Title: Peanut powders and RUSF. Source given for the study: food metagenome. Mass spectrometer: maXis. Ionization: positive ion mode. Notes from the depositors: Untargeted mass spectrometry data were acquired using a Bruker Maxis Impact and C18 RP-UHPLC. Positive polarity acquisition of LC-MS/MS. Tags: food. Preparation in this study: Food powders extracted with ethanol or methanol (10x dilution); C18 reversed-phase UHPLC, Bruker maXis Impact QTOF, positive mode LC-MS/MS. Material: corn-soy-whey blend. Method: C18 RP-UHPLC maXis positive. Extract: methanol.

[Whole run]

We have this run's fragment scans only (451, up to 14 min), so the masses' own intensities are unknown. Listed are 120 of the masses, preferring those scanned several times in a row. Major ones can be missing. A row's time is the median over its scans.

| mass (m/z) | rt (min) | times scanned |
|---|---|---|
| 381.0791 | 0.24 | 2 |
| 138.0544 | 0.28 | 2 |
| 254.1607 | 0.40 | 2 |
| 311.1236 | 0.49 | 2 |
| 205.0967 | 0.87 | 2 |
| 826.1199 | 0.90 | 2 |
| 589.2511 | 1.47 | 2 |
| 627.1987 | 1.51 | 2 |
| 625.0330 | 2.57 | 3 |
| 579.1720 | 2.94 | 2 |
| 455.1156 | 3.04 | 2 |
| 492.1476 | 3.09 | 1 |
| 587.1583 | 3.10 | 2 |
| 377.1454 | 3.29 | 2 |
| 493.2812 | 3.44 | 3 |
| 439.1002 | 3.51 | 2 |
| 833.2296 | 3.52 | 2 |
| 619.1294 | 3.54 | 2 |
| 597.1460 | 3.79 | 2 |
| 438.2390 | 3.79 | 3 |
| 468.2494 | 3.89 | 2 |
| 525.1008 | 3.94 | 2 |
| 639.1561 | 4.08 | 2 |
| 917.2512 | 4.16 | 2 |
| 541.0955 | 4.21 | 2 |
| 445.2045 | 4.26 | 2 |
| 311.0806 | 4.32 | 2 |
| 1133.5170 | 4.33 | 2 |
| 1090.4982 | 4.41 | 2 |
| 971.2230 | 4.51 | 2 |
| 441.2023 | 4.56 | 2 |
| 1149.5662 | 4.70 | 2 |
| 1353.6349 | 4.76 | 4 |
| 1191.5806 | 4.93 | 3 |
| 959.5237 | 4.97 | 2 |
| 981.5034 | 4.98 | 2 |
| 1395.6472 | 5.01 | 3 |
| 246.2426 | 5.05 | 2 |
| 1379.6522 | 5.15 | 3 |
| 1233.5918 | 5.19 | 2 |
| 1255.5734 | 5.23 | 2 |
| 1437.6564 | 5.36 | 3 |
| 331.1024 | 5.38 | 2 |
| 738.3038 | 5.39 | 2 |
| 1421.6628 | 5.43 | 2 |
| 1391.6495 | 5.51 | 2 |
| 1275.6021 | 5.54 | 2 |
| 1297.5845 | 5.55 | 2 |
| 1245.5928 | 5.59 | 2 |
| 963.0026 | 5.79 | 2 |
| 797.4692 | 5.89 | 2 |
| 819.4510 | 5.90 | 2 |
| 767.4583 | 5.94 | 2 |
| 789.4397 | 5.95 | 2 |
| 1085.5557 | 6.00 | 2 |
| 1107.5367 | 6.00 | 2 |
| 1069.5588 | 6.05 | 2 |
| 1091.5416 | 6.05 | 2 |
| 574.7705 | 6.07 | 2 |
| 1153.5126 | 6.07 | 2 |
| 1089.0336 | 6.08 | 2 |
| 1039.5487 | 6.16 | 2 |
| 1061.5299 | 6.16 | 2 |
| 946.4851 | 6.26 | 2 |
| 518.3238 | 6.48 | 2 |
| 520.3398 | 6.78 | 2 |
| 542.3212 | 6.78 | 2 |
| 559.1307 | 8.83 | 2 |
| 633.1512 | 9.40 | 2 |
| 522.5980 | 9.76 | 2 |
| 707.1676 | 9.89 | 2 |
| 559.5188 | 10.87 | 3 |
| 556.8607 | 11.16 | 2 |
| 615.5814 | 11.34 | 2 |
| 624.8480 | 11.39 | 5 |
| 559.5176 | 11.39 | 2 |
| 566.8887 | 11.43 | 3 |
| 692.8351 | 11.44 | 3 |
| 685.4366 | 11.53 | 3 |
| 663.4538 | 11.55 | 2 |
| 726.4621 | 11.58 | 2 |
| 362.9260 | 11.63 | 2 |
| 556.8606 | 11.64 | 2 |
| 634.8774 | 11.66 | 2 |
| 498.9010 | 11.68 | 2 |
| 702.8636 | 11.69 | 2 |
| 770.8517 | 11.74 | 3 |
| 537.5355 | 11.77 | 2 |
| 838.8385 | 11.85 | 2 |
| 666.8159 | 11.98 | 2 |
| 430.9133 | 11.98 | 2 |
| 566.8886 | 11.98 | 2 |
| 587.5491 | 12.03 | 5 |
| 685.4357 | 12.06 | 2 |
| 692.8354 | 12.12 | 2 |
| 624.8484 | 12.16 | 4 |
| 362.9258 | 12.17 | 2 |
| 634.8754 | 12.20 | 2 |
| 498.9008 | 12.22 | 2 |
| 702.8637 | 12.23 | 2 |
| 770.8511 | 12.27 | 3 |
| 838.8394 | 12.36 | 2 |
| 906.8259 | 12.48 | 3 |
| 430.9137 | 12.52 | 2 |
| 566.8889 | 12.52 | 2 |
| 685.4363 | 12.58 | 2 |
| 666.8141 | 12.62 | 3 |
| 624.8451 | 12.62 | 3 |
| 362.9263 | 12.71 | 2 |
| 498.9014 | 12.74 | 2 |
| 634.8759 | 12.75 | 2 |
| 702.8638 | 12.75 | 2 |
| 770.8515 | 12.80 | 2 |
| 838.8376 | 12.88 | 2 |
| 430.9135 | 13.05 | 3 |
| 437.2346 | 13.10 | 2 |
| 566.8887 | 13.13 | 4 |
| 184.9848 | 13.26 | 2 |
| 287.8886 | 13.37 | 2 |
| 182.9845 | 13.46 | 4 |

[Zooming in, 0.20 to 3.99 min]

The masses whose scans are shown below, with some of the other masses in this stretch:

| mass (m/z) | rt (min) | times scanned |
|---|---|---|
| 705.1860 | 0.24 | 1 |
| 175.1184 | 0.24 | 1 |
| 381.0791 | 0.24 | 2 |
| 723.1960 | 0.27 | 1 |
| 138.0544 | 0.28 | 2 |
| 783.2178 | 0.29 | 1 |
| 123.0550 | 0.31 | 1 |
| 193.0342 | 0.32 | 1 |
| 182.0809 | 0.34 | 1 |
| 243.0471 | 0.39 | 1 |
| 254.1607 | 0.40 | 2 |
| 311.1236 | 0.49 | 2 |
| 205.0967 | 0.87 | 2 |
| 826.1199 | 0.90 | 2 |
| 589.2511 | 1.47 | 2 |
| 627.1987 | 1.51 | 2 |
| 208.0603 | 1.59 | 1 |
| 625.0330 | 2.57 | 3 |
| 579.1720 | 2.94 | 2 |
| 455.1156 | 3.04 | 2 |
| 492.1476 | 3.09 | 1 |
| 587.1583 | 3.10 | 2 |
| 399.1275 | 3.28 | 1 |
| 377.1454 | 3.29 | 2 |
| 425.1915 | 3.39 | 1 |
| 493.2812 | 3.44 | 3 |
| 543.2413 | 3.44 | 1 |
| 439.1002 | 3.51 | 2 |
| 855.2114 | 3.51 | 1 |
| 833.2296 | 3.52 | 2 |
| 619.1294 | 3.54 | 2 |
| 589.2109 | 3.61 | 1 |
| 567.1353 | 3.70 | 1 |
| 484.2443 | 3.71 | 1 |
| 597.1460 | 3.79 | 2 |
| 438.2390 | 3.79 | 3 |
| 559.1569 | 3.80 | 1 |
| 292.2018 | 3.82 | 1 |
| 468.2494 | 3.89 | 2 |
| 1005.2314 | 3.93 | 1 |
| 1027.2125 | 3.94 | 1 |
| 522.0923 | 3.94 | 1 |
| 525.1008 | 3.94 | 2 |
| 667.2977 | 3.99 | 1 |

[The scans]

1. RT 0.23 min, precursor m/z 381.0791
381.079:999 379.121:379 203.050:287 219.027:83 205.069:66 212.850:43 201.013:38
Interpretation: Tentative composition C15H18NaO10+. A better scan would help confirm this.

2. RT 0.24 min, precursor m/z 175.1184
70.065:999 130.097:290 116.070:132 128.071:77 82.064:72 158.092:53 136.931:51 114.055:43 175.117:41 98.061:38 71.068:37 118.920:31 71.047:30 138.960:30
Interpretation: Likely Arginine, NC(N)=NCCCC(N)C(=O)O (C6H14N4O2, [M+H]+). Estimated probability 0.84. Class: Carboxylic acids and derivatives.
Ranked candidates for C6H14N4O2 [M+H]+: 0.84 Arginine, NC(N)=NCCCC(N)C(=O)O | 0.16 none of these
Peak assignments: m/z 70.065 C4H8N+ | m/z 114.055 C5H8NO2+ (loss of CH7N3) | m/z 116.070 C5H10NO2+ (*CCCC(N)C(=O)O) | m/z 130.097 C5H12N3O+ (loss of CH3NO) | m/z 158.092 C6H12N3O2+ (loss of NH3) | m/z 175.117 C6H15N4O2+ precursor

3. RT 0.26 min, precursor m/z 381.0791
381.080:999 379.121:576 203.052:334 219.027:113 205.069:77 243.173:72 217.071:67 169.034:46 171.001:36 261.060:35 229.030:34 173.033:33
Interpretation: Tentative composition C15H18NaO10+. A better scan would help confirm this.

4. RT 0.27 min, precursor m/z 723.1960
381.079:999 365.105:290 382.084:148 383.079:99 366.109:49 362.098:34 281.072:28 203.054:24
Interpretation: Ranked ion formulas (unconfirmed): C23H40N4O20P+ 0.22. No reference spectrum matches.

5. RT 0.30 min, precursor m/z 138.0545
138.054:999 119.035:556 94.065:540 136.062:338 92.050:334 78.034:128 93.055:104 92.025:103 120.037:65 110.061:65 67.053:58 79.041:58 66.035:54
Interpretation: The ion is C7H8NO2+. Estimated probability 1.00. Class: Pyridines and derivatives.
Peak assignments: m/z 67.053 C5H7+ (loss of C2HNO2) | m/z 78.034 C5H4N+ (loss of C2H4O2) | m/z 79.041 C5H5N+• | m/z 92.025 C6H4O+• | m/z 92.050 C6H6N+ (loss of CH2O2) | m/z 94.065 C6H8N+ (loss of CO2) | m/z 138.054 C7H8NO2+ precursor

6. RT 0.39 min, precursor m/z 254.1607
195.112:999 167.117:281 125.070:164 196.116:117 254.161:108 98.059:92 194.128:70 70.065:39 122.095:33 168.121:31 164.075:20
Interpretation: [M+H]+ of C11H19N5O2; a weak lead is Verpacamide A, NC(N)=NCCCC1NC(=O)C2CCCN2C1=O or something close to it. Estimated probability 0.68. Class: Carboxylic acids and derivatives.
Peak assignments: m/z 98.059 C5H8NO+ | m/z 125.070 C6H9N2O+ | m/z 167.117 C9H15N2O+ (loss of C2H5N3O) | m/z 194.128 C10H16N3O+ (loss of CH4N2O) | m/z 195.112 C10H15N2O2+ (loss of CH5N3) | m/z 254.161 C11H20N5O2+ precursor

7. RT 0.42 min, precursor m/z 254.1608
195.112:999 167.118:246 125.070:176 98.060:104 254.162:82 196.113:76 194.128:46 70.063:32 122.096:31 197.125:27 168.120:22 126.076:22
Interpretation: [M+H]+ of C11H19N5O2; a weak lead is Verpacamide A, NC(N)=NCCCC1NC(=O)C2CCCN2C1=O or something close to it. Estimated probability 0.58. Class: Carboxylic acids and derivatives.
Peak assignments: m/z 98.060 C5H8NO+ | m/z 125.070 C6H9N2O+ | m/z 167.118 C9H15N2O+ (loss of C2H5N3O) | m/z 194.128 C10H16N3O+ (loss of CH4N2O) | m/z 195.112 C10H15N2O2+ (loss of CH5N3) | m/z 254.162 C11H20N5O2+ precursor

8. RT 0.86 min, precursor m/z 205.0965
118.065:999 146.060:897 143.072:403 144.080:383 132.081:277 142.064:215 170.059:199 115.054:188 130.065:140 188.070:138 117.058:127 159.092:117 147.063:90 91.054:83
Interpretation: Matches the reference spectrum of Tryptophan. Formula C11H12N2O2, ion [M+H]+, structure NC(Cc1c[nH]c2ccccc12)C(=O)O. Belongs to Organoheterocyclic compounds > Indoles and derivatives.
Peak assignments: m/z 91.054 C7H7+ | m/z 115.054 C9H7+ (loss of C2H6N2O2) | m/z 117.058 C8H7N+• | m/z 118.065 C8H8N+ (*c1c[nH]c2ccccc12) | m/z 130.065 C9H8N+ indolylmethyl (quinolinium) | m/z 132.081 C9H10N+ (*Cc1c[nH]c2ccccc12) | m/z 142.064 C10H8N+ (loss of CH5NO2) | m/z 143.072 C10H9N+• | m/z 144.080 C10H10N+ (loss of CH3NO2) | m/z 146.060 C9H8NO+ (loss of C2H5NO) | m/z 159.092 C10H11N2+ tryptophan immonium | m/z 170.059 C11H8NO+ (loss of H2O + NH3) | m/z 188.070 C11H10NO2+ (loss of NH3)

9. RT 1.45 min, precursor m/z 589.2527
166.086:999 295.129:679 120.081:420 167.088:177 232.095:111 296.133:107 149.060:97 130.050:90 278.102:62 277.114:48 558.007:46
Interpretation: The ion is C28H37N4O10+. Estimated probability 1.00. Class: Carboxylic acids and derivatives.
Peak assignments: m/z 120.081 C8H10N+ | m/z 130.050 C5H8NO3+ | m/z 149.060 C9H9O2+ | m/z 166.086 C9H12NO2+ | m/z 277.114 C9H17N4O6+ | m/z 278.102 C14H16NO5+ | m/z 295.129 C14H19N2O5+

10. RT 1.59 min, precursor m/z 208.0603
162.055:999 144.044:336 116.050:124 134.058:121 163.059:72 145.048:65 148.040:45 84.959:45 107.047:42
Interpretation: Tentative composition C10H10NO4+. This spectrum alone may not be enough to confirm it. Estimated probability 0.80.
Ranked candidates for C10H9NO4 [M+H]+: 0.10 2-(7-hydroxy-2-oxo-1,3-dihydroindol-3-yl)acetic acid, O=C(O)CC1C(=O)Nc2c(O)cccc21 | 0.03 2-(6-hydroxy-2-oxo-1,3-dihydroindol-3-yl)acetic acid, O=C(O)CC1C(=O)Nc2cc(O)ccc21 | 0.87 none of these
Peak assignments: m/z 116.050 C8H6N+ (loss of C2H4O4) | m/z 144.044 C9H6NO+ (loss of CH2O2 + H2O) | m/z 162.055 C9H8NO2+ (loss of CH2O2)

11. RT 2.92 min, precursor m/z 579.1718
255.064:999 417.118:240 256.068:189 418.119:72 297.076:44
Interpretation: C27H31O14+; most likely C27H30O14 as [M+H]+. No structure assigned. Estimated probability 0.95.
Peak assignments: m/z 255.064 C15H11O4+ | m/z 297.076 C17H13O5+ | m/z 417.118 C21H21O9+

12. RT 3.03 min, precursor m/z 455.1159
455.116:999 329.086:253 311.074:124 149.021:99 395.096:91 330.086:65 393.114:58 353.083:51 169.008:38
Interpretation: C18H24O12, [M+Na]+: Licoagroside B or an isomer (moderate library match). Cc1occc(=O)c1OC1OC(COC(=O)CC(C)(O)CC(=O)O)C(O)C(O)C1O. (Lipids and lipid-like molecules / Saccharolipids).
Peak assignments: m/z 149.021 C6H6NaO3+ | m/z 311.074 C12H16NaO8+ | m/z 329.086 C14H17O9+ | m/z 353.083 C14H18NaO9+ | m/z 393.114 C17H22NaO9+ (loss of CH2O3) | m/z 455.116 C18H24NaO12+ precursor

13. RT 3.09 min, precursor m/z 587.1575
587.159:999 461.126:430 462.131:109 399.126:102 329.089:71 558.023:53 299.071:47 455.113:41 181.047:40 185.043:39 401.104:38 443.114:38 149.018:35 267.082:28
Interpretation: Likely Cc1occc(=O)c1OC1OC(COC(=O)CC(C)(O)CC(=O)O)C(O)C(O)C1OC1OCC(O)(CO)C1O or a close isomer (C23H32O16, [M+Na]+). Estimated probability 0.70. Class: Saccharolipids.
Peak assignments: m/z 181.047 C7H10NaO4+ | m/z 401.104 C15H22NaO11+ | m/z 443.114 C17H24NaO12+ | m/z 455.113 C18H24NaO12+ | m/z 587.159 C23H32NaO16+ precursor

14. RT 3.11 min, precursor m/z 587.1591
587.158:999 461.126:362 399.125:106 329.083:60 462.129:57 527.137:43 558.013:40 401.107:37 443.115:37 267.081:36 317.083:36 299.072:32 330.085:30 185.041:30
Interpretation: [M+Na]+ of C23H32O16; a weak lead is Cc1occc(=O)c1OC1OC(COC(=O)CC(C)(O)CC(=O)O)C(O)C(O)C1OC1OCC(O)(CO)C1O or something close to it. Estimated probability 0.67. Class: Saccharolipids.
Peak assignments: m/z 185.041 C6H10NaO5+ | m/z 299.072 C11H16NaO8+ | m/z 317.083 C11H18NaO9+ | m/z 329.083 C12H18NaO9+ | m/z 399.125 C16H24NaO10+ | m/z 401.107 C17H21O11+ | m/z 443.115 C17H24NaO12+ | m/z 527.137 C21H28NaO14+ (loss of C2H4O2) | m/z 587.158 C23H32NaO16+ precursor

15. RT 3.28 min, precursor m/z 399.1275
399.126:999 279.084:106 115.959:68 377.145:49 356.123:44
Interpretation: [M+Na]+ of C17H20N4O6: Riboflavin, Cc1cc2nc3c(=O)[nH]c(=O)nc-3n(CC(O)C(O)C(O)CO)c2cc1C.

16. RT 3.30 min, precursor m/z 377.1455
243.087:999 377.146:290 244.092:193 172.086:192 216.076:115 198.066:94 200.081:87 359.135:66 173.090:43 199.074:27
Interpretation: Comes out with scan 15, and together they fit one molecule, C17H20N4O6, as [M+Na]+ there and [M+H]+ here. Riboflavin, C17H20N4O6, [M+H]+, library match (level 2). SMILES Cc1cc2nc3c(=O)[nH]c(=O)nc-3n(CC(O)C(O)C(O)CO)c2cc1C. Compound class: Organoheterocyclic compounds > Pteridines and derivatives.
Peak assignments: m/z 172.086 C10H10N3+ | m/z 198.066 C11H8N3O+ | m/z 200.081 C11H10N3O+ | m/z 243.087 C12H11N4O2+ (*n1c2nc(=O)[nH]c(=O)c-2nc2cc(C)c(C)cc21) | m/z 359.135 C17H19N4O5+ (loss of H2O) | m/z 377.146 C17H21N4O6+ precursor

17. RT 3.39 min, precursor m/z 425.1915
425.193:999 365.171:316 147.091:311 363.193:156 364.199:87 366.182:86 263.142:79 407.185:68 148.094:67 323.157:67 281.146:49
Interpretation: Losses from the precursor: C2H4O2 to 365.171. Low-mass fragments fit 147.091 C9H11N2+. Formula: undetermined. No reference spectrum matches.

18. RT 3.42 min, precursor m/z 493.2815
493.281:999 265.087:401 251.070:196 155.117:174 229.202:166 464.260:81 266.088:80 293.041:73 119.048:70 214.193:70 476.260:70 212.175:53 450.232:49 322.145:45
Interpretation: C28H37N4O4+; most likely C28H36N4O4 as [M+H]+. No structure assigned. Estimated probability 0.92.
Ranked candidates for C28H36N4O4 [M+H]+: 0.27 O=C1C2c3cc(ccc3OC2c2ccc(O)cc2)C2CC(O)=NCCCN1CCCCNCCCN2 | 0.15 O=C1CC2NCCCNCCCCN(CCCN1)C(=O)C=Cc1ccc(O)c(c1)Oc1ccc2cc1 | 0.14 O=C1CC2NCCCNCCCCN(CCCN1)C(=O)C1c3c(cccc32)OC1c1ccc(O)cc1 | 0.44 none of these
Peak assignments: m/z 119.048 C8H7O+ | m/z 155.117 C8H15N2O+ | m/z 212.175 C11H22N3O+ | m/z 229.202 C11H25N4O+ | m/z 251.070 C16H11O3+ | m/z 265.087 C20H11N+• | m/z 493.281 C28H37N4O4+ precursor

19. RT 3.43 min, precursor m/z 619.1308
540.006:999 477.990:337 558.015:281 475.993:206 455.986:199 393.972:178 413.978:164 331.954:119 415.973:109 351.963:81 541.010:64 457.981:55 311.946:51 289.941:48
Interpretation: Likely inorganic or metal-containing ion. A better scan would help confirm this. Estimated probability 0.70.

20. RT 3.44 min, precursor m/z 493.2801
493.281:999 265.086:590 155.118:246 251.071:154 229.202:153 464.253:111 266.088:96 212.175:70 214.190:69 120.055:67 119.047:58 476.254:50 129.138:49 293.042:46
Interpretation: [M+H]+ of C28H36N4O4; a weak lead is O=C1C2c3cc(ccc3OC2c2ccc(O)cc2)C2CC(O)=NCCCN1CCCCNCCCN2 or something close to it. Estimated probability 0.51.
Ranked candidates for C28H36N4O4 [M+H]+: 0.35 O=C1C2c3cc(ccc3OC2c2ccc(O)cc2)C2CC(O)=NCCCN1CCCCNCCCN2 | 0.12 O=C1CC2NCCCNCCCCN(CCCN1)C(=O)C=Cc1ccc(O)c(c1)Oc1ccc2cc1 | 0.11 O=C1CC2NCCCNCCCCN(CCCN1)C(=O)C1c3c(cccc32)OC1c1ccc(O)cc1 | 0.06 O=C1CC2NCCCCNCCCN(CCCN1)C(=O)C1c3cc2ccc3OC1c1ccc(O)cc1 | 0.36 none of these
Peak assignments: m/z 120.055 C6H6N3+ | m/z 129.138 C7H17N2+ | m/z 155.118 C8H15N2O+ | m/z 212.175 C11H22N3O+ | m/z 214.190 C11H24N3O+ | m/z 229.202 C11H25N4O+ | m/z 251.071 C16H11O3+ | m/z 265.086 C17H13O3+ | m/z 464.253 C27H34N3O4+ (loss of CH3N) | m/z 476.254 C28H34N3O4+ (loss of NH3) | m/z 493.281 C28H37N4O4+ precursor

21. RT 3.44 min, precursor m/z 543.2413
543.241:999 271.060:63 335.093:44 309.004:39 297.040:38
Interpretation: Tentative composition C24H40NaO12+. Estimated probability 0.87.
Ranked candidates for C24H40O12 [M+Na]+: 0.05 CC1=C(C=CC(C)OC2OC(CO)C(O)C(O)C2OC2OCC(O)(CO)C2O)C(C)(C)CC(O)C1O | 0.04 3b,6a-Dihydroxy-alpha-ionol 9-[apiosyl-(1->6)-glucoside], CC1=CC(O)CC(C)(C)C1(O)C=CC(C)OC1OC(COC2OCC(O)(CO)C2O)C(O)C(O)C1O | 0.03 CC(C=CC12OC1(C)CC(O)CC2(C)C)OC1OC(COC2OCC(O)(CO)C2O)C(O)C(O)C1O | 0.88 none of these
Peak assignments: m/z 271.060 C15H11O5+ | m/z 335.093 C11H20NaO10+ | m/z 543.241 C24H40NaO12+ precursor

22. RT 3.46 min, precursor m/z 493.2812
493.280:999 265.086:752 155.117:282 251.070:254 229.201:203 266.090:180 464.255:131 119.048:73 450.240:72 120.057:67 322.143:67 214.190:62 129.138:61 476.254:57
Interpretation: [M+H]+ of C28H36N4O4; a weak lead is O=C1C2c3cc(ccc3OC2c2ccc(O)cc2)C2CC(O)=NCCCN1CCCCNCCCN2 or something close to it. Estimated probability 0.51.
Ranked candidates for C28H36N4O4 [M+H]+: 0.35 O=C1C2c3cc(ccc3OC2c2ccc(O)cc2)C2CC(O)=NCCCN1CCCCNCCCN2 | 0.12 O=C1CC2NCCCNCCCCN(CCCN1)C(=O)C=Cc1ccc(O)c(c1)Oc1ccc2cc1 | 0.11 O=C1CC2NCCCNCCCCN(CCCN1)C(=O)C1c3c(cccc32)OC1c1ccc(O)cc1 | 0.06 O=C1CC2NCCCCNCCCN(CCCN1)C(=O)C1c3cc2ccc3OC1c1ccc(O)cc1 | 0.36 none of these
Peak assignments: m/z 119.048 C8H7O+ | m/z 129.138 C7H17N2+ | m/z 155.117 C8H15N2O+ | m/z 229.201 C11H25N4O+ | m/z 251.070 C16H11O3+ | m/z 265.086 C17H13O3+ | m/z 322.143 C20H20NO3+ | m/z 464.255 C27H34N3O4+ (loss of CH3N) | m/z 476.254 C28H34N3O4+ (loss of NH3) | m/z 493.280 C28H37N4O4+ precursor

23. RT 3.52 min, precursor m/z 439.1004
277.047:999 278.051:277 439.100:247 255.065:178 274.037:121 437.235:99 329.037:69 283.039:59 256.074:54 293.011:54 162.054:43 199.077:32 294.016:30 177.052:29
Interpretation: C21H20NaO9+; most likely C21H20O9 as [M+Na]+. No structure assigned. Estimated probability 0.99.
Peak assignments: m/z 255.065 C15H11O4+ | m/z 277.047 C15H10NaO4+ | m/z 439.100 C21H20NaO9+ precursor

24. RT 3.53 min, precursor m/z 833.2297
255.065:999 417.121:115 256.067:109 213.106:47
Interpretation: The ion is C42H41O18+. Estimated probability 0.96.
Peak assignments: m/z 255.065 C15H11O4+

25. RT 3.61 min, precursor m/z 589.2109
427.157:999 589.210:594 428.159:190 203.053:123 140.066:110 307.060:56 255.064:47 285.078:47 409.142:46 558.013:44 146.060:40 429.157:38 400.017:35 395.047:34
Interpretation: C24H38NaO15+; most likely C24H38O15 as [M+Na]+. No structure assigned. Estimated probability 0.76.
Ranked candidates for C24H38O15 [M+Na]+: 0.13 CC(=CC=CCC(C)C(O)CC(=O)O)C(=O)OCC1OC(OC2(CO)OC(CO)C(O)C2O)C(O)C(O)C1O | 0.87 none of these
Peak assignments: m/z 203.053 C6H12NaO6+ | m/z 255.064 C15H11O4+ | m/z 307.060 C18H11O5+ | m/z 427.157 C18H28NaO10+ | m/z 589.210 C24H38NaO15+ precursor

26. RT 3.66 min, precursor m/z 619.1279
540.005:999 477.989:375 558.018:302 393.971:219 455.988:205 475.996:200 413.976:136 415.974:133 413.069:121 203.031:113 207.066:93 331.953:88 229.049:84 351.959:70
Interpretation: Likely inorganic or metal-containing ion. Estimated probability 0.80.

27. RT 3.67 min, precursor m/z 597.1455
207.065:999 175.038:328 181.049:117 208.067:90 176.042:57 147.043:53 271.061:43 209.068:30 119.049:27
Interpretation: Tentative composition C26H29O16+. Estimated probability 0.79. Class: Organooxygen compounds.
Peak assignments: m/z 147.043 C9H7O2+ | m/z 175.038 C10H7O3+ | m/z 181.049 C9H9O4+ | m/z 207.065 C11H11O4+

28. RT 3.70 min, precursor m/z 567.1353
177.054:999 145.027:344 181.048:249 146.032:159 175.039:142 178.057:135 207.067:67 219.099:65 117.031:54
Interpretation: Tentative composition C25H27O15+. Estimated probability 0.66.
Ranked candidates for C25H26O15 [M+H]+: 0.13 COc1cc(C=CC(=O)OC(C(=O)O)C(O)C(O)C(OC(=O)c2cc(OC)c(O)c(OC)c2)C(=O)O)ccc1O (in silico) | 0.87 none of these
Peak assignments: m/z 145.027 C9H5O2+ | m/z 175.039 C10H7O3+ | m/z 177.054 C10H9O3+

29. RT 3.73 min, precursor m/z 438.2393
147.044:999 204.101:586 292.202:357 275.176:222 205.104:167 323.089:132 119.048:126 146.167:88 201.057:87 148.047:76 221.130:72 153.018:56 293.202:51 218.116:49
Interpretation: Level 3: C25H31N3O4 | [M+H]+ | Dicoumaroyl Spermidine or isomer | O=C(C=Cc1ccc(O)cc1)NCCCCNCCCNC(=O)C=Cc1ccc(O)cc1. (Benzene and substituted derivatives).
Peak assignments: m/z 119.048 C8H7O+ | m/z 147.044 C9H7O2+ | m/z 204.101 C12H14NO2+ | m/z 292.202 C16H26N3O2+

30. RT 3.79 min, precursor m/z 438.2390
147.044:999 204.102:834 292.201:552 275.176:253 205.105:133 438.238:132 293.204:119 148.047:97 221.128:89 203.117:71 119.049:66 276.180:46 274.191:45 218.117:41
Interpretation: [M+H]+ of Dicoumaroyl Spermidine (C25H31N3O4); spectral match. O=C(C=Cc1ccc(O)cc1)NCCCCNCCCNC(=O)C=Cc1ccc(O)cc1. Belongs to Benzenoids > Benzene and substituted derivatives.
Peak assignments: m/z 119.049 C8H7O+ (*C=Cc1ccc(O)cc1) | m/z 147.044 C9H7O2+ coumaroyl acylium | m/z 203.117 C12H15N2O+ | m/z 204.102 C12H14NO2+ (*CCCNC(=O)C=Cc1ccc(O)cc1) | m/z 221.128 C12H17N2O2+ (*NCCCNC(=O)C=Cc1ccc(O)cc1) | m/z 274.191 C16H24N3O+ | m/z 275.176 C16H23N2O2+ | m/z 292.201 C16H26N3O2+ | m/z 438.238 C25H32N3O4+ precursor

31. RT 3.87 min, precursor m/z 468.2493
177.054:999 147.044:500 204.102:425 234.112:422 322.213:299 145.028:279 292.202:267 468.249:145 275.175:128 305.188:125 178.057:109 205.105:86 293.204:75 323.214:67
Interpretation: [M+H]+ of C26H33N3O5; a weak lead is COc1cc(C=CC(=O)NCCCCN(CCCN)C(=O)C=Cc2ccc(O)cc2)ccc1O or something close to it. Estimated probability 0.53. Class: Cinnamic acids and derivatives.
Ranked candidates for C26H33N3O5 [M+H]+: 0.12 COc1cc(C=CC(=O)NCCCCN(CCCN)C(=O)C=Cc2ccc(O)cc2)ccc1O | 0.11 COc1cc(C=CC(=O)NCCCCNCCCNC(=O)C=Cc2ccc(O)cc2)ccc1O | 0.10 COc1cc(C=CC(=O)N(CCCCN)CCCNC(=O)C=Cc2ccc(O)cc2)ccc1O | 0.05 COc1cc(C=CC(=O)NCCCNCCCCNC(=O)C=Cc2ccc(O)cc2)ccc1O | 0.62 none of these
Peak assignments: m/z 145.028 C9H5O2+ | m/z 147.044 C9H7O2+ | m/z 177.054 C10H9O3+ | m/z 204.102 C12H14NO2+ | m/z 234.112 C13H16NO3+ | m/z 275.175 C16H23N2O2+ | m/z 292.202 C16H26N3O2+ | m/z 305.188 C20H23N3+• | m/z 322.213 C17H28N3O3+ | m/z 468.249 C26H34N3O5+ precursor

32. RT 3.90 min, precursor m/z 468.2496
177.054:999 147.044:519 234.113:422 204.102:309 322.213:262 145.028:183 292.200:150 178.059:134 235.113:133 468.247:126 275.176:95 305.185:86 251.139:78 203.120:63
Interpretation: [M+H]+ of C26H33N3O5; a weak lead is COc1cc(C=CC(=O)NCCCCN(CCCN)C(=O)C=Cc2ccc(O)cc2)ccc1O or something close to it. Estimated probability 0.53. Class: Cinnamic acids and derivatives.
Ranked candidates for C26H33N3O5 [M+H]+: 0.12 COc1cc(C=CC(=O)NCCCCN(CCCN)C(=O)C=Cc2ccc(O)cc2)ccc1O | 0.11 COc1cc(C=CC(=O)NCCCCNCCCNC(=O)C=Cc2ccc(O)cc2)ccc1O | 0.10 COc1cc(C=CC(=O)N(CCCCN)CCCNC(=O)C=Cc2ccc(O)cc2)ccc1O | 0.05 COc1cc(C=CC(=O)NCCCNCCCCNC(=O)C=Cc2ccc(O)cc2)ccc1O | 0.62 none of these
Peak assignments: m/z 145.028 C9H5O2+ | m/z 147.044 C9H7O2+ | m/z 177.054 C10H9O3+ | m/z 204.102 C12H14NO2+ | m/z 234.113 C13H16NO3+ | m/z 251.139 C13H19N2O3+ | m/z 275.176 C16H23N2O2+ | m/z 305.185 C17H25N2O3+ | m/z 468.247 C26H34N3O5+ precursor

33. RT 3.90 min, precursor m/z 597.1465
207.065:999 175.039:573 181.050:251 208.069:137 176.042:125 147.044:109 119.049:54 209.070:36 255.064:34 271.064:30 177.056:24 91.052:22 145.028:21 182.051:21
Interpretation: Tentative composition C26H29O16+. Estimated probability 0.79. Class: Organooxygen compounds.
Peak assignments: m/z 119.049 C8H7O+ | m/z 147.044 C9H7O2+ | m/z 175.039 C10H7O3+ | m/z 207.065 C11H11O4+

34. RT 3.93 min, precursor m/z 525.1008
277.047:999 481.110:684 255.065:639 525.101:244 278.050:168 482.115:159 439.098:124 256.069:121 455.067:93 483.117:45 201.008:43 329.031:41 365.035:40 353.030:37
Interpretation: Likely Malonyldaidzin, O=C(O)CC(=O)OCC1OC(Oc2ccc3c(=O)c(-c4ccc(O)cc4)coc3c2)C(O)C(O)C1O or a close isomer (C24H22O12, [M+Na]+). Estimated probability 0.82.
Ranked candidates for C24H22O12 [M+Na]+: 0.43 Malonyldaidzin, O=C(O)CC(=O)OCC1OC(Oc2ccc3c(=O)c(-c4ccc(O)cc4)coc3c2)C(O)C(O)C1O | 0.07 O=C(O)CC(=O)OCC1OC(Oc2cc(O)c3c(=O)c(-c4ccccc4)coc3c2)C(O)C(O)C1O | 0.50 none of these
Peak assignments: m/z 255.065 C15H11O4+ | m/z 277.047 C15H10NaO4+ | m/z 439.098 C21H20NaO9+ (loss of C3H2O3) | m/z 481.110 C23H22NaO10+ (loss of CO2) | m/z 525.101 C24H22NaO12+ precursor

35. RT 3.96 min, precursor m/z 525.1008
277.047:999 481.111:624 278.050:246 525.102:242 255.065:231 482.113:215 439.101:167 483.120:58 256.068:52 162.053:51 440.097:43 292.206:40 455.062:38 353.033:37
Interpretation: Likely Malonyldaidzin, O=C(O)CC(=O)OCC1OC(Oc2ccc3c(=O)c(-c4ccc(O)cc4)coc3c2)C(O)C(O)C1O or a close isomer (C24H22O12, [M+Na]+). Estimated probability 0.83.
Ranked candidates for C24H22O12 [M+Na]+: 0.43 Malonyldaidzin, O=C(O)CC(=O)OCC1OC(Oc2ccc3c(=O)c(-c4ccc(O)cc4)coc3c2)C(O)C(O)C1O | 0.07 O=C(O)CC(=O)OCC1OC(Oc2cc(O)c3c(=O)c(-c4ccccc4)coc3c2)C(O)C(O)C1O | 0.50 none of these
Peak assignments: m/z 255.065 C15H11O4+ | m/z 277.047 C15H10NaO4+ | m/z 481.111 C23H22NaO10+ (loss of CO2) | m/z 525.102 C24H22NaO12+ precursor

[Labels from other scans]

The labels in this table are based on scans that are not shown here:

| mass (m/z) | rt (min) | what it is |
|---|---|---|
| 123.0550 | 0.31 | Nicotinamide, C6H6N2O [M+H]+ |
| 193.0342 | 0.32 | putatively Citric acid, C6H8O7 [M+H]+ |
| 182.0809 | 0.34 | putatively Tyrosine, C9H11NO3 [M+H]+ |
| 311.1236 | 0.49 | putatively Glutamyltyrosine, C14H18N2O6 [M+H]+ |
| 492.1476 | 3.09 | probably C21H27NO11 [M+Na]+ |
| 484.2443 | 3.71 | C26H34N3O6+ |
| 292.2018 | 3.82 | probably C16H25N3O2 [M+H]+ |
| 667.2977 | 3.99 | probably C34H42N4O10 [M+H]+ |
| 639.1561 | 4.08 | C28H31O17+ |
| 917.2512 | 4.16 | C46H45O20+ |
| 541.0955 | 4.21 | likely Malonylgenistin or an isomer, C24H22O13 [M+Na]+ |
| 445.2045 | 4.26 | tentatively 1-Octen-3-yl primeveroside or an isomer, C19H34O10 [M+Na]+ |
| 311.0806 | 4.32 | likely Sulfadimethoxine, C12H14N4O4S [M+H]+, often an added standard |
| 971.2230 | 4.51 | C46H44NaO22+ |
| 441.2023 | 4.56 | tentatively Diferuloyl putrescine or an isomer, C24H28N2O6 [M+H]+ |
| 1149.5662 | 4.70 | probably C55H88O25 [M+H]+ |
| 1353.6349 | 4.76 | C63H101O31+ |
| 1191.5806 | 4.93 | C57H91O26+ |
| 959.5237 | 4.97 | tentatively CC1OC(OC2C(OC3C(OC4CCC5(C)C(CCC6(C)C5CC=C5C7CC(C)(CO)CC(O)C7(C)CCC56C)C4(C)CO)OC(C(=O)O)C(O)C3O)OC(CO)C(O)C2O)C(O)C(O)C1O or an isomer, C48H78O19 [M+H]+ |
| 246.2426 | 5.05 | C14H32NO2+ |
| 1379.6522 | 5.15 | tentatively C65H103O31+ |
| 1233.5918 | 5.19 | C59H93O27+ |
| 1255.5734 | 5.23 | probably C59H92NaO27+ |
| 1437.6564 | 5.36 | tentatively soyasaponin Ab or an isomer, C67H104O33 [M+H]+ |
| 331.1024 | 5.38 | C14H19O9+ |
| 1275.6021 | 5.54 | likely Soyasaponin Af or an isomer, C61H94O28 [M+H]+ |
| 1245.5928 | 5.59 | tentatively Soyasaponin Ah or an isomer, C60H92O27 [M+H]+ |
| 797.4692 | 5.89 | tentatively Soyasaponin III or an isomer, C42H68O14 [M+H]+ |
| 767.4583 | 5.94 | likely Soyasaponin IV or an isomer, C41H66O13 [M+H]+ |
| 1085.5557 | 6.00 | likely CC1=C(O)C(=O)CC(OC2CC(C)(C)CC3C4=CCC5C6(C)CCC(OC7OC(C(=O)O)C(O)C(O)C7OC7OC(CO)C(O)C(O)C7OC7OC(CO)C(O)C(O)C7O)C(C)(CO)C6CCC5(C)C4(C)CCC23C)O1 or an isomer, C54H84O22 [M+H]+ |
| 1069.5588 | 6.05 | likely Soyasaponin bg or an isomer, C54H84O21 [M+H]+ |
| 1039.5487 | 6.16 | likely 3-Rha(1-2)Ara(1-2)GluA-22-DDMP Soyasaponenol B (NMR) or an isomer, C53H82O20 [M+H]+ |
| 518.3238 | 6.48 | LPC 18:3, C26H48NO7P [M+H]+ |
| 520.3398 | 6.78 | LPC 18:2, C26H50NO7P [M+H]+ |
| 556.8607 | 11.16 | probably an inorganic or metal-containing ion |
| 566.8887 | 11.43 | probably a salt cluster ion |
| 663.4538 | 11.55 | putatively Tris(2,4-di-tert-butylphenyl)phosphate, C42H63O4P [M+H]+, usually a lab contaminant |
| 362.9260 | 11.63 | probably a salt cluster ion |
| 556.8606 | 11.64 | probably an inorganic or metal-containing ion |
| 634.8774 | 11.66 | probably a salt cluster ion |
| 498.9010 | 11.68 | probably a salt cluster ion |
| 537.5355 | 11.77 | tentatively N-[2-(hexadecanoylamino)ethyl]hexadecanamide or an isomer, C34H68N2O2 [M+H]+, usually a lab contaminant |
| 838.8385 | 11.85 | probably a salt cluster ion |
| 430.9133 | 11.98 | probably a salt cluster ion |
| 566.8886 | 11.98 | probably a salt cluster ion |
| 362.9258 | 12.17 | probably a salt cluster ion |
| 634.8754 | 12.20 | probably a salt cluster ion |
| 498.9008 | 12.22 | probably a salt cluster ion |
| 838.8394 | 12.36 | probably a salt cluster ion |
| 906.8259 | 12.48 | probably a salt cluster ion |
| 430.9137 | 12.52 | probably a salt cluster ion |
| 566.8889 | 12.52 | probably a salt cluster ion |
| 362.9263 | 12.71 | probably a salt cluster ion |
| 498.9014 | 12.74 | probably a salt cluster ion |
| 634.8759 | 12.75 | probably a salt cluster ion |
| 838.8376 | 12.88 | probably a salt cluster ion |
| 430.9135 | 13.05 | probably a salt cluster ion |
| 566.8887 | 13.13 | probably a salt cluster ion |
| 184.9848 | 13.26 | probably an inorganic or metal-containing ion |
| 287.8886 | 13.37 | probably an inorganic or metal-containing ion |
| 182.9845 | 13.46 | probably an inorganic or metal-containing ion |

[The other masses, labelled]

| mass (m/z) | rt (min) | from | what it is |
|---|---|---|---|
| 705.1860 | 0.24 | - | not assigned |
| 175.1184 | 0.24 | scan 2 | likely Arginine, C6H14N4O2 [M+H]+ |
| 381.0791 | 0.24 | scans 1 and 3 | tentatively C15H18NaO10+ |
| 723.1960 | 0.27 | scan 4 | not assigned |
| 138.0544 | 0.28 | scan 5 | C7H8NO2+ |
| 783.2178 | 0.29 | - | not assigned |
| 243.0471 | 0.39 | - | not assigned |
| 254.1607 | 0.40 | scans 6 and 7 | tentatively Verpacamide A or an isomer, C11H19N5O2 [M+H]+ |
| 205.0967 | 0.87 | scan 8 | putatively Tryptophan, C11H12N2O2 [M+H]+ |
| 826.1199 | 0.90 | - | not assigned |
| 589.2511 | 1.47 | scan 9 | C28H37N4O10+ |
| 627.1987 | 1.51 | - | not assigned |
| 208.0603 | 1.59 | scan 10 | tentatively C10H10NO4+ |
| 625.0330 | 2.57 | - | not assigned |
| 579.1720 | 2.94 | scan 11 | probably C27H30O14 [M+H]+ |
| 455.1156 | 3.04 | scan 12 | tentatively Licoagroside B or an isomer, C18H24O12 [M+Na]+ |
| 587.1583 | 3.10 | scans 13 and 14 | likely Cc1occc(=O)c1OC1OC(COC(=O)CC(C)(O)CC(=O)O)C(O)C(O)C1OC1OCC(O)(CO)C1O or an isomer, C23H32O16 [M+Na]+ |
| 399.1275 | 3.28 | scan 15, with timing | probably [M+Na]+ of the molecule that gives 377.1454 (putatively Riboflavin) |
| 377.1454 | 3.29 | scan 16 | putatively Riboflavin, C17H20N4O6 [M+H]+ |
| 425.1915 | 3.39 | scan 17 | not assigned |
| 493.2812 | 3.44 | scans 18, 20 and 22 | tentatively O=C1C2c3cc(ccc3OC2c2ccc(O)cc2)C2CC(O)=NCCCN1CCCCNCCCN2 or an isomer, C28H36N4O4 [M+H]+ |
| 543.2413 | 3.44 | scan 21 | tentatively C24H40NaO12+ |
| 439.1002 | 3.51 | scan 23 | probably C21H20O9 [M+Na]+ |
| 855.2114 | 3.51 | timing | probably [2M+Na]+ of the molecule that gives 439.1002 (C21H20O9) |
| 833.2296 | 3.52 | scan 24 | C42H41O18+ |
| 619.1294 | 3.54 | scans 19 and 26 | probably an inorganic or metal-containing ion |
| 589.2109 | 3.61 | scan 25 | probably C24H38O15 [M+Na]+ |
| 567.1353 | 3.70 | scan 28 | tentatively C25H27O15+ |
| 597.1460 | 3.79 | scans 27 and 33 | tentatively C26H29O16+ |
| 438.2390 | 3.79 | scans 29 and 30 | putatively Dicoumaroyl Spermidine, C25H31N3O4 [M+H]+ |
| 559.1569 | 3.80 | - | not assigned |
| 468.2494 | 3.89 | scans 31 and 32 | tentatively COc1cc(C=CC(=O)NCCCCN(CCCN)C(=O)C=Cc2ccc(O)cc2)ccc1O or an isomer, C26H33N3O5 [M+H]+ |
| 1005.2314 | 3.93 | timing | probably [2M+H]+ of the molecule that gives 525.1008 (likely Malonyldaidzin or an isomer) |
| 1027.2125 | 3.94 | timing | probably [2M+Na]+ of the molecule that gives 525.1008 (likely Malonyldaidzin or an isomer) |
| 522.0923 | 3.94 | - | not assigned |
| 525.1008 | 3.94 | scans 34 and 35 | likely Malonyldaidzin or an isomer, C24H22O12 [M+Na]+ |
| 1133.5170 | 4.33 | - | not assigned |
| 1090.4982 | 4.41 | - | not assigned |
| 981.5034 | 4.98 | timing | probably [M+Na]+ of the molecule that gives 959.5237 (C48H78O19) |
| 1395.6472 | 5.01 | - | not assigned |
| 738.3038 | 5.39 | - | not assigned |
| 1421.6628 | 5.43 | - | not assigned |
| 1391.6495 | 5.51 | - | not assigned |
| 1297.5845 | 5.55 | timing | probably [M+Na]+ of the molecule that gives 1275.6021 (likely Soyasaponin Af or an isomer) |
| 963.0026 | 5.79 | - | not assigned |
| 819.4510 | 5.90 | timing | probably [M+Na]+ of the molecule that gives 797.4692 (tentatively Soyasaponin III or an isomer) |
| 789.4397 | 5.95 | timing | probably [M+Na]+ of the molecule that gives 767.4583 (likely Soyasaponin IV or an isomer) |
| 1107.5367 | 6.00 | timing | probably [M+Na]+ of the molecule that gives 1085.5557 (C54H84O22) |
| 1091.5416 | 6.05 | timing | probably [M+Na]+ of the molecule that gives 1069.5588 (likely Soyasaponin bg or an isomer) |
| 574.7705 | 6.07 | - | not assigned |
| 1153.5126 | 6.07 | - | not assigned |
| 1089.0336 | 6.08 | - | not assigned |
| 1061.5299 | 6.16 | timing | probably [M+Na]+ of the molecule that gives 1039.5487 (C53H82O20) |
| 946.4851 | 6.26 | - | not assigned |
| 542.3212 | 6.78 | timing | probably [M+Na]+ of the molecule that gives 520.3398 (LPC 18:2) |
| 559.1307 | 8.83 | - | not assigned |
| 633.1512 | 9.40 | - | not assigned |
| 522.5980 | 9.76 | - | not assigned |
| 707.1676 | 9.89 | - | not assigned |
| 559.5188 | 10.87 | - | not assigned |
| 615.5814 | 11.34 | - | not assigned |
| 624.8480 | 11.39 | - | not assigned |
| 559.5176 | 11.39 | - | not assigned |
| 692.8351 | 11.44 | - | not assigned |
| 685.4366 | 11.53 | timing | probably [M+Na]+ of the molecule that gives 663.4538 (putatively Tris(2,4-di-tert-butylphenyl)phosphate), usually a lab contaminant |
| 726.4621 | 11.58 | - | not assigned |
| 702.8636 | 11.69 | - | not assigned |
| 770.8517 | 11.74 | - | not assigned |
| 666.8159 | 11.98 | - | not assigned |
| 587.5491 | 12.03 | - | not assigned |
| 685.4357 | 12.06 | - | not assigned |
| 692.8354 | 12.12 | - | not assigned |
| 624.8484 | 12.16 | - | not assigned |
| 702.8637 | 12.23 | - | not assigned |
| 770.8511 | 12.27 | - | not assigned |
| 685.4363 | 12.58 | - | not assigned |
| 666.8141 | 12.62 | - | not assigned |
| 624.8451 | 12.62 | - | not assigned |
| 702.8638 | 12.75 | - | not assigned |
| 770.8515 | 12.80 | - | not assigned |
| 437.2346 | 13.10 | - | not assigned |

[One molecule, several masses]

- At 3.29 min, 2 masses probably come from one molecule, putatively Riboflavin (C17H20N4O6): 377.1454 [M+H]+ and 399.1275 [M+Na]+.
- At 3.51 min, 2 masses probably come from one molecule, C21H20O9: 439.1002 [M+Na]+ and 855.2114 [2M+Na]+.
- At 3.94 min, 3 masses probably come from one molecule, likely Malonyldaidzin or an isomer (C24H22O12): 525.1008 [M+Na]+, 1005.2314 [2M+H]+ and 1027.2125 [2M+Na]+.
- At 4.97 min, 2 masses probably come from one molecule, tentatively CC1OC(OC2C(OC3C(OC4CCC5(C)C(CCC6(C)C5CC=C5C7CC(C)(CO)CC(O)C7(C)CCC56C)C4(C)CO)OC(C(=O)O)C(O)C3O)OC(CO)C(O)C2O)C(O)C(O)C1O or an isomer (C48H78O19): 959.5237 [M+H]+ and 981.5034 [M+Na]+.
- At 5.54 min, 2 masses probably come from one molecule, likely Soyasaponin Af or an isomer (C61H94O28): 1275.6021 [M+H]+ and 1297.5845 [M+Na]+.
- At 5.89 min, 2 masses probably come from one molecule, tentatively Soyasaponin III or an isomer (C42H68O14): 797.4692 [M+H]+ and 819.4510 [M+Na]+.
- At 5.94 min, 2 masses probably come from one molecule, likely Soyasaponin IV or an isomer (C41H66O13): 767.4583 [M+H]+ and 789.4397 [M+Na]+.
- At 6.00 min, 2 masses probably come from one molecule, likely CC1=C(O)C(=O)CC(OC2CC(C)(C)CC3C4=CCC5C6(C)CCC(OC7OC(C(=O)O)C(O)C(O)C7OC7OC(CO)C(O)C(O)C7OC7OC(CO)C(O)C(O)C7O)C(C)(CO)C6CCC5(C)C4(C)CCC23C)O1 or an isomer (C54H84O22): 1085.5557 [M+H]+ and 1107.5367 [M+Na]+.
- At 6.05 min, 2 masses probably come from one molecule, likely Soyasaponin bg or an isomer (C54H84O21): 1069.5588 [M+H]+ and 1091.5416 [M+Na]+.
- At 6.16 min, 2 masses probably come from one molecule, likely 3-Rha(1-2)Ara(1-2)GluA-22-DDMP Soyasaponenol B (NMR) or an isomer (C53H82O20): 1039.5487 [M+H]+ and 1061.5299 [M+Na]+.
- At 6.78 min, 2 masses probably come from one molecule, LPC 18:2 (C26H50NO7P): 520.3398 [M+H]+ and 542.3212 [M+Na]+.
- At 11.55 min, 2 masses probably come from one molecule, putatively Tris(2,4-di-tert-butylphenyl)phosphate (C42H63O4P), usually a lab contaminant: 663.4538 [M+H]+ and 685.4366 [M+Na]+.